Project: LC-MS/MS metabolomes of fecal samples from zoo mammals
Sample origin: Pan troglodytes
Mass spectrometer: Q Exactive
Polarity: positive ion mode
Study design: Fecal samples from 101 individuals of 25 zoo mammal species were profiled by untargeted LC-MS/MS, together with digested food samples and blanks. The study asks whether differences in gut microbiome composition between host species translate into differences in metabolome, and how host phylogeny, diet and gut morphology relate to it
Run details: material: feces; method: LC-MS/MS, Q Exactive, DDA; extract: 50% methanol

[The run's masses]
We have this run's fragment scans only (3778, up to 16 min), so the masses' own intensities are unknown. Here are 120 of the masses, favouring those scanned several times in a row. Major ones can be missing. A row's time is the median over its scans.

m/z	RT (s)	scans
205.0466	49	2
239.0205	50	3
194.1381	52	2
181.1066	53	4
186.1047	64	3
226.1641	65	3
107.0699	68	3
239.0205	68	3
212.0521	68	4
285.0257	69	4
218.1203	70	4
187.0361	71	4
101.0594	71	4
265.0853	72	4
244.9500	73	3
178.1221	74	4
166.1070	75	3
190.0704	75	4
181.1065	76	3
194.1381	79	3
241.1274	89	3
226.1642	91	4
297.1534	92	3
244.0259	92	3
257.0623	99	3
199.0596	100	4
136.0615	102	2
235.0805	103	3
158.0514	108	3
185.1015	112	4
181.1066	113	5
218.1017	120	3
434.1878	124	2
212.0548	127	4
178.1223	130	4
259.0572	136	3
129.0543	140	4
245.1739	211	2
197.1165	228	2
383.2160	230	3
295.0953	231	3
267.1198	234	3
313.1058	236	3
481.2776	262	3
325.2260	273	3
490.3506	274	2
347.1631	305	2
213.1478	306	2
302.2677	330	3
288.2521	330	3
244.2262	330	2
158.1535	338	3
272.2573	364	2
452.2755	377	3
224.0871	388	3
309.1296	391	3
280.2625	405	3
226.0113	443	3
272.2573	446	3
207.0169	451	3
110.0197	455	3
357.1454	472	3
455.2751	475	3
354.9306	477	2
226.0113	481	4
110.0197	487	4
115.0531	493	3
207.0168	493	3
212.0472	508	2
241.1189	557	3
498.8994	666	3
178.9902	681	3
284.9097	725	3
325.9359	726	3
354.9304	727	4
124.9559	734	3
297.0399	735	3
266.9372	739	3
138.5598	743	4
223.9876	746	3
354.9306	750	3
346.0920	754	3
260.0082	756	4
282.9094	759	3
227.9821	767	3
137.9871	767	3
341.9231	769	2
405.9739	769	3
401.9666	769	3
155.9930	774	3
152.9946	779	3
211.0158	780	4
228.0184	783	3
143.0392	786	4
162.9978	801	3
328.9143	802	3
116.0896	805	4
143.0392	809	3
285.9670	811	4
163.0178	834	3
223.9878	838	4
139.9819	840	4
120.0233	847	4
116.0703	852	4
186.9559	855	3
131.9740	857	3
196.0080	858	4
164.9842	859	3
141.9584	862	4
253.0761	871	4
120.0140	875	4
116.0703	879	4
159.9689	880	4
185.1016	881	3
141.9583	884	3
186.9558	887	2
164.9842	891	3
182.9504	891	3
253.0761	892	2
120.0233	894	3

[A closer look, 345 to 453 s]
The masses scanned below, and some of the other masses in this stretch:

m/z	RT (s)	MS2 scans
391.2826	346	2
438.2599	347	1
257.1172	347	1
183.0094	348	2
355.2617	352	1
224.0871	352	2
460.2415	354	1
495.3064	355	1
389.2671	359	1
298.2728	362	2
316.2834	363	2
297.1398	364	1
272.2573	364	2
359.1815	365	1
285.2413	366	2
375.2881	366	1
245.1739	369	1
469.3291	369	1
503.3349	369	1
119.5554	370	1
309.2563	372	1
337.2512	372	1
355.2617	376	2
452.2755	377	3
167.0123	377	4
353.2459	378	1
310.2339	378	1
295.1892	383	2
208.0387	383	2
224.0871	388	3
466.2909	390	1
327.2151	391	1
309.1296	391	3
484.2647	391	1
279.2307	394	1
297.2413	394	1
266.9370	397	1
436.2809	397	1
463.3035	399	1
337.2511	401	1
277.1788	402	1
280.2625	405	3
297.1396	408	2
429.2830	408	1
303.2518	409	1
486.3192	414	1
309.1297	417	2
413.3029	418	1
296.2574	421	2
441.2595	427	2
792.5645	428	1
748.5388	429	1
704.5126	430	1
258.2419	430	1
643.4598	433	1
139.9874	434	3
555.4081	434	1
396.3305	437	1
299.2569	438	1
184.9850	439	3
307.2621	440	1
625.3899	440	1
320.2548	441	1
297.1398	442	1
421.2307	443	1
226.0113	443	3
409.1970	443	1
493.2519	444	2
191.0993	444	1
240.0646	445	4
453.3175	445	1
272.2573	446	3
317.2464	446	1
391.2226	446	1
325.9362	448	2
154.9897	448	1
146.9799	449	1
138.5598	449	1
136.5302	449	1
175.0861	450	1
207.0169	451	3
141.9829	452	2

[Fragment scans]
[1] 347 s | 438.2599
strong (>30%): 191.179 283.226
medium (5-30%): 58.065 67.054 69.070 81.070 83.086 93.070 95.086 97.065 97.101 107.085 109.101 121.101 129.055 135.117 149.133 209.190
Candidate ion formulas, none certain: C20H41NO7P+ 0.65. Assuming C20H41NO7P+: assigned product ions: 283.226 C17H31O3+, 209.190 C14H25O+, 191.179 C14H23+, 149.133 C11H17+, 135.117 C10H15+, 129.055 C6H9O3+, 121.101 C9H13+, 109.101 C8H13+, 107.085 C8H11+, 97.101 C7H13+, 97.065 C6H9O+, 95.086 C7H11+, 93.070 C7H9+, 83.086 C6H11+, 81.070 C6H9+, 69.070 C5H9+, 67.054 C5H7+, 58.065 C3H8N+.

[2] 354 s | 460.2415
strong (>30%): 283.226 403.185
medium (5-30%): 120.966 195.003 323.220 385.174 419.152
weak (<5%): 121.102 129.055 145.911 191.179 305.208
Candidate ion formulas, none certain: C20H40NNaO7P+ 0.76. The first would be C20H40NO7P as [M+Na]+. Assuming C20H40NNaO7P+: peaks explained: 403.185 C17H33NaO7P+, 385.174 C17H31NaO6P+, 323.220 C17H32NaO4+, 283.226 C17H31O3+, 195.003 C3H9NaO6P+.

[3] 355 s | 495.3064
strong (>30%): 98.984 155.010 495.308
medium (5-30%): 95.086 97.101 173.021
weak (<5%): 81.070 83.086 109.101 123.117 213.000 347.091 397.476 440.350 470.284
C24H48O8P+; most likely C24H47O8P as [M+H]+. No structure assigned. Likely class: Glycerophospholipids.
Annotated peaks:
  83.086 C6H11+
  95.086 C7H11+
  97.101 C7H13+
  98.984 H4O4P+
  109.101 C8H13+
  155.010 C3H8O5P+
  173.021 C3H10O6P+
  495.308 C24H48O8P+ (precursor)

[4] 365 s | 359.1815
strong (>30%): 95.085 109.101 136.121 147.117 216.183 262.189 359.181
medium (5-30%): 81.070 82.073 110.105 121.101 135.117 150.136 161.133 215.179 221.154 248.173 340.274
Best ion formula, uncertain: C19H28NaO5+.

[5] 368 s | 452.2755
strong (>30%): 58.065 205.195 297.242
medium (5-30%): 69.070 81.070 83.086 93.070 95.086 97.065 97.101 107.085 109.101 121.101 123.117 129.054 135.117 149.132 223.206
C21H43NO7P+; most likely C21H42NO7P as [M+H]+. No structure assigned. A better scan would help confirm this.
Annotated peaks:
  58.065 C3H8N+
  69.070 C5H9+
  81.070 C6H9+
  83.086 C6H11+
  93.070 C7H9+
  95.086 C7H11+
  97.065 C6H9O+
  97.101 C7H13+
  107.085 C8H11+
  109.101 C8H13+
  121.101 C9H13+
  123.117 C9H15+
  129.054 C6H9O3+
  135.117 C10H15+
  149.132 C11H17+
  205.195 C15H25+
  223.206 C15H27O+
  297.242 C18H33O3+ (loss of C3H10NO4P)

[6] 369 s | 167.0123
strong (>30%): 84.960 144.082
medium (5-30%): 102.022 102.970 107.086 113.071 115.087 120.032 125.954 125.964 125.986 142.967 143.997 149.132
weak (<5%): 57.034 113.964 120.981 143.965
Probably not a sample metabolite as such: calcium adduct ion, CaC5H7N2O2+.

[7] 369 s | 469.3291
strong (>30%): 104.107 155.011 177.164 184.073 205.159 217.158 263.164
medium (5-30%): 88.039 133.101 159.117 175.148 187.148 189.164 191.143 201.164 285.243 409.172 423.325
Neutral losses: CH2O2 to 423.325. By mass alone: 159.117 C12H15+, 133.101 C10H13+, 104.107 C5H14NO+, 88.039 C3H6NO2+.

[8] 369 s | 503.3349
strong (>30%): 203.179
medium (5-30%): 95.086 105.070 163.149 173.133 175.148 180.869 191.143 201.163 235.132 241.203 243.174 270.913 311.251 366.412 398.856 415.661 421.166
C30H47O6+; most likely C30H46O6 as [M+H]+. No structure assigned.
Annotated peaks:
  95.086 C7H11+
  105.070 C8H9+
  163.149 C12H19+
  173.133 C13H17+
  175.148 C13H19+
  191.143 C13H19O+
  203.179 C15H23+
  235.132 C14H19O3+
  243.174 C17H23O+

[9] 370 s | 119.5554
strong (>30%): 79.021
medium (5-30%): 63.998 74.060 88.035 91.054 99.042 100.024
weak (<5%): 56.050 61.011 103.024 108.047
Not annotated.

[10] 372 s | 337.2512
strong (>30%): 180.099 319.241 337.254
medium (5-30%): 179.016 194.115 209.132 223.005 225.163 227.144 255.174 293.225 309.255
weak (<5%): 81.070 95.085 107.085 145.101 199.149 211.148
Composition C24H33O+; not identified further. A better scan would help confirm this.

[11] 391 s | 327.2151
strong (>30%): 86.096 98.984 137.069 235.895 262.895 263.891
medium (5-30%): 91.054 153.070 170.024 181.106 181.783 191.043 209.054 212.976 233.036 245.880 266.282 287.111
By mass alone: 91.054 C7H7+, 86.096 C5H12N+.

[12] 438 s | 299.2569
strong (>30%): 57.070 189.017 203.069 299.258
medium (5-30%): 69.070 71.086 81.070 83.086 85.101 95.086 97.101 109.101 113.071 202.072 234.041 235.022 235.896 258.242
Composition C18H35O3+; not identified further.

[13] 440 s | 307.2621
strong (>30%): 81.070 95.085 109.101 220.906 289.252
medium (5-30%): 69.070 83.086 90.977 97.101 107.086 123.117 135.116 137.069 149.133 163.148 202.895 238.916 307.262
Composition C20H35O2+; not identified further.
Annotated peaks:
  69.070 C5H9+
  81.070 C6H9+
  83.086 C6H11+
  95.085 C7H11+
  97.101 C7H13+
  107.086 C8H11+
  109.101 C8H13+ (loss of C12H22O2)
  123.117 C9H15+ (loss of C11H20O2)
  135.116 C10H15+ (loss of C10H20O2)
  149.133 C11H17+ (loss of C9H18O2)
  163.148 C12H19+ (loss of C8H16O2)
  289.252 C20H33O+ (loss of H2O)
  307.262 C20H35O2+ (precursor)

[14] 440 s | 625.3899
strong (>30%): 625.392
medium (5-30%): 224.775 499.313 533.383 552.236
Composition C32H58NaO10+; not identified further. Another ion of the same compound would help confirm this.

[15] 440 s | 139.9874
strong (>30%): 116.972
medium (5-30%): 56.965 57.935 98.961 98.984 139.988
Likely inorganic or metal-containing ion.

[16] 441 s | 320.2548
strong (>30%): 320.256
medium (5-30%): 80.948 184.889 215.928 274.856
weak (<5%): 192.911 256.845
Composition C18H35NNaO2+; not identified further. Another ion of the same compound would help confirm this.

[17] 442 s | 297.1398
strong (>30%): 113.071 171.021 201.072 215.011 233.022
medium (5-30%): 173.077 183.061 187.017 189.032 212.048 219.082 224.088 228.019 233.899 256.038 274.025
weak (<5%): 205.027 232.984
Likely metal adduct ion.

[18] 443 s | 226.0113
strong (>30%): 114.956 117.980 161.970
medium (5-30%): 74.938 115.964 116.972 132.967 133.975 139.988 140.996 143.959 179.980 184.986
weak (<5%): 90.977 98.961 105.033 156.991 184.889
Likely inorganic or metal-containing ion.

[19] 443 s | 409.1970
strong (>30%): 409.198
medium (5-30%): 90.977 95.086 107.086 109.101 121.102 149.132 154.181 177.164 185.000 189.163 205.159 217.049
Best ion formula, uncertain: C23H30NaO5+.
Annotated peaks:
  95.086 C7H11+
  107.086 C8H11+
  109.101 C8H13+
  121.102 C9H13+
  149.132 C11H17+
  177.164 C13H21+
  189.163 C14H21+
  205.159 C14H21O+
  217.049 C12H9O4+ (loss of C11H21NaO)
  409.198 C23H30NaO5+ (precursor)
Chance of each structure for C23H30O5 [M+Na]+:
  Robustadial a, CC(C)CC1CC2(CCC3CC2C3(C)C)Oc2c(C=O)c(O)c(C=O)c(O)c21: 0.18
  Euglobal Ib, CC(C)CC1CC2(CCC3(C(C)C)CC23)Oc2c(C=O)c(O)c(C=O)c(O)c21: 0.03
  other: 0.79

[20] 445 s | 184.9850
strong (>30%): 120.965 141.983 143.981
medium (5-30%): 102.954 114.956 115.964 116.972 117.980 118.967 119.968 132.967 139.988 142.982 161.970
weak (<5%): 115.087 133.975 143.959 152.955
Likely inorganic or metal-containing ion.

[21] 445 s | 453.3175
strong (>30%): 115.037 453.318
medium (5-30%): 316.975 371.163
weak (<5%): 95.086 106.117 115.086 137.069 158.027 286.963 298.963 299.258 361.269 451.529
C24H46NaO6+; most likely C24H46O6 as [M+Na]+. No structure assigned.
Annotated peaks:
  115.037 C3H8NaO3+
  299.258 C18H35O3+ (loss of C6H11NaO3)
  453.318 C24H46NaO6+ (precursor)

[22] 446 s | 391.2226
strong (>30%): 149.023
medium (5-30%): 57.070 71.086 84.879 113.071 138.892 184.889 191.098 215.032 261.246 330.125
Best ion formula, uncertain: C21H36KO4+. Another ion of the same compound would help confirm this.

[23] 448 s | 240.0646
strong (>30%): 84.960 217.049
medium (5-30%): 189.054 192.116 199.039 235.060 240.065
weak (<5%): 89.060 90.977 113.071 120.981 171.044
Probably not a sample metabolite as such: calcium adduct ion, CaC8H14N3O3+.

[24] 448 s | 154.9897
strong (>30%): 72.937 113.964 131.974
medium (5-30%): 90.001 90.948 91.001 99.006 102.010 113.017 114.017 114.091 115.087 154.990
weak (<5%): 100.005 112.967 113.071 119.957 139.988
Probably not a sample metabolite as such: iron adduct ion, FeC4H7N2O+.

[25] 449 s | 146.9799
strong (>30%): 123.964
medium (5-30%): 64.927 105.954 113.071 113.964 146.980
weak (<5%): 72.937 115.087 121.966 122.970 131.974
Likely inorganic or metal-containing ion.

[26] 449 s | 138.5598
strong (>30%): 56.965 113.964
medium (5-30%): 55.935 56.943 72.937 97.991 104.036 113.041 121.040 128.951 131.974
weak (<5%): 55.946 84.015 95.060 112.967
Likely inorganic or metal-containing ion.

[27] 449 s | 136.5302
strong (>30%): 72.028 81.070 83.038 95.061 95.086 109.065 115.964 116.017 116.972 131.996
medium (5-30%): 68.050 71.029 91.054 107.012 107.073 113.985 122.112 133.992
No confident match or formula.

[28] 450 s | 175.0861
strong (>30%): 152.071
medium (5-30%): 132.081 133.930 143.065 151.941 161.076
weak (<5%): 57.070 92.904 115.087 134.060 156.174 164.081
Best ion formula, uncertain: C10H11N2O+. The call may need more than this one scan. Some main peaks are unassigned, so the spectrum may be mixed.

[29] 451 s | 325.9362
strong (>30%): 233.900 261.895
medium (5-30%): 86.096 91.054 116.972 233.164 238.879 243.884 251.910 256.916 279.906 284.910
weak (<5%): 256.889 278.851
Likely inorganic or metal-containing ion.

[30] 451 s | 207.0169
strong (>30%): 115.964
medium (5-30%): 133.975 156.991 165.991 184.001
Likely inorganic or metal-containing ion.

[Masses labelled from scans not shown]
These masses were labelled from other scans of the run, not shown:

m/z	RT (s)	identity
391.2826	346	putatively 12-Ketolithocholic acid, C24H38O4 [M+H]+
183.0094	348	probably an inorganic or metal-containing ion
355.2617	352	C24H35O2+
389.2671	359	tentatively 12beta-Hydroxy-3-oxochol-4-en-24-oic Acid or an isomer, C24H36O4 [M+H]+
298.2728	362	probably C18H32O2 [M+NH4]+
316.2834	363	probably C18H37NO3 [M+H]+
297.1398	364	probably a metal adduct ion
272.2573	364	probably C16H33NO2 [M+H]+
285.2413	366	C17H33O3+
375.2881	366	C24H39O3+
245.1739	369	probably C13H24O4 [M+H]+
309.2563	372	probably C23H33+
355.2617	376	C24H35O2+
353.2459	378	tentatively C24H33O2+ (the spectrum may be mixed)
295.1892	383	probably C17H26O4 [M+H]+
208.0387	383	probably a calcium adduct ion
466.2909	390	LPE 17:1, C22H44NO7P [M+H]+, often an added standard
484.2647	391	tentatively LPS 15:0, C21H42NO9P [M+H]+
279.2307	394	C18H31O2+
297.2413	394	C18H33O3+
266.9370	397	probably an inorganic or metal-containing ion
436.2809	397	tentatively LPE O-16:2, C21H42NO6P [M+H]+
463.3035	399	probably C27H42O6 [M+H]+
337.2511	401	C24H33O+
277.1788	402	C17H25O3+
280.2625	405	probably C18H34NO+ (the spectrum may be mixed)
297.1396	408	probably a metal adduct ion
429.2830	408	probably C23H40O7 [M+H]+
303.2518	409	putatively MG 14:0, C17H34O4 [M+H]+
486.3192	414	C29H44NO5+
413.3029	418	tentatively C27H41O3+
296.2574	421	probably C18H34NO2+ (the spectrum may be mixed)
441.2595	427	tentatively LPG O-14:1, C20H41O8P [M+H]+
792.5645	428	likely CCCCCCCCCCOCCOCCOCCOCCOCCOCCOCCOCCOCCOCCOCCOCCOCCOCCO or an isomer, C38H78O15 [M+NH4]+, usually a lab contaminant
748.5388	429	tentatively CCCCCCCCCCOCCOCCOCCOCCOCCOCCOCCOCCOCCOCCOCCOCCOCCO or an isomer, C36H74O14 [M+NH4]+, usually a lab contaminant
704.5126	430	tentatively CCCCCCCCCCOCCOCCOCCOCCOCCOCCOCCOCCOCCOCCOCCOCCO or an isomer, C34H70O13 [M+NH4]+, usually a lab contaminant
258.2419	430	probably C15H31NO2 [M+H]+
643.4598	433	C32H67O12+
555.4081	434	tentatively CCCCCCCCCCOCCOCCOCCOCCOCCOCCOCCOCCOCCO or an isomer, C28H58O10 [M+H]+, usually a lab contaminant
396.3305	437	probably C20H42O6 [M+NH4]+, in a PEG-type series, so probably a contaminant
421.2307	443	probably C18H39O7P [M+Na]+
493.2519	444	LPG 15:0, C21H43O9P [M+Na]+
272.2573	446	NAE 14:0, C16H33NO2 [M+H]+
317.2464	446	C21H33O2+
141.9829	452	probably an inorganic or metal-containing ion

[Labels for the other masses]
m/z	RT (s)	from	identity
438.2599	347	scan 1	unlabelled
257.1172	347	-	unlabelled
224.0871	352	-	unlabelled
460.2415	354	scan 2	unlabelled
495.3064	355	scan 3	probably C24H47O8P [M+H]+
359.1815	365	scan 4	tentatively C19H28NaO5+
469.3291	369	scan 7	unlabelled
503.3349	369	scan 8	probably C30H46O6 [M+H]+
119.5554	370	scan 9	unlabelled
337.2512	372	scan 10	probably C24H33O+
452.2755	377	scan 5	probably C21H42NO7P [M+H]+
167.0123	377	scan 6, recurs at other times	probably a calcium adduct ion (perhaps background, or a peak's tail)
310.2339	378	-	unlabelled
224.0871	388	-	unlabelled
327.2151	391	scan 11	unlabelled
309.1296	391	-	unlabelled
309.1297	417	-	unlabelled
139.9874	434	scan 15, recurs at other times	probably an inorganic or metal-containing ion (perhaps background, or a peak's tail)
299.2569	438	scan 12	probably C18H35O3+
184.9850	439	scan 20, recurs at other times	probably an inorganic or metal-containing ion (perhaps background, or a peak's tail)
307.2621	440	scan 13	C20H35O2+
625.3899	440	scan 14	probably C32H58NaO10+
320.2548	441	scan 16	probably C18H35NNaO2+
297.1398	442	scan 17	probably a metal adduct ion
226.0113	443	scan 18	probably an inorganic or metal-containing ion
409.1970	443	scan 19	tentatively C23H30NaO5+
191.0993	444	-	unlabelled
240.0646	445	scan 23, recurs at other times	probably a calcium adduct ion (perhaps background, or a peak's tail)
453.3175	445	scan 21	probably C24H46O6 [M+Na]+
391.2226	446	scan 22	tentatively C21H36KO4+
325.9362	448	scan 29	probably an inorganic or metal-containing ion
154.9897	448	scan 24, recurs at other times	probably an iron adduct ion (perhaps background, or a peak's tail)
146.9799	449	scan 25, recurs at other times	probably an inorganic or metal-containing ion (perhaps background, or a peak's tail)
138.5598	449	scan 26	probably an inorganic or metal-containing ion
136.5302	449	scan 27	unlabelled
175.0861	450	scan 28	tentatively C10H11N2O+ (the spectrum may be mixed)
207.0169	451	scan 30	probably an inorganic or metal-containing ion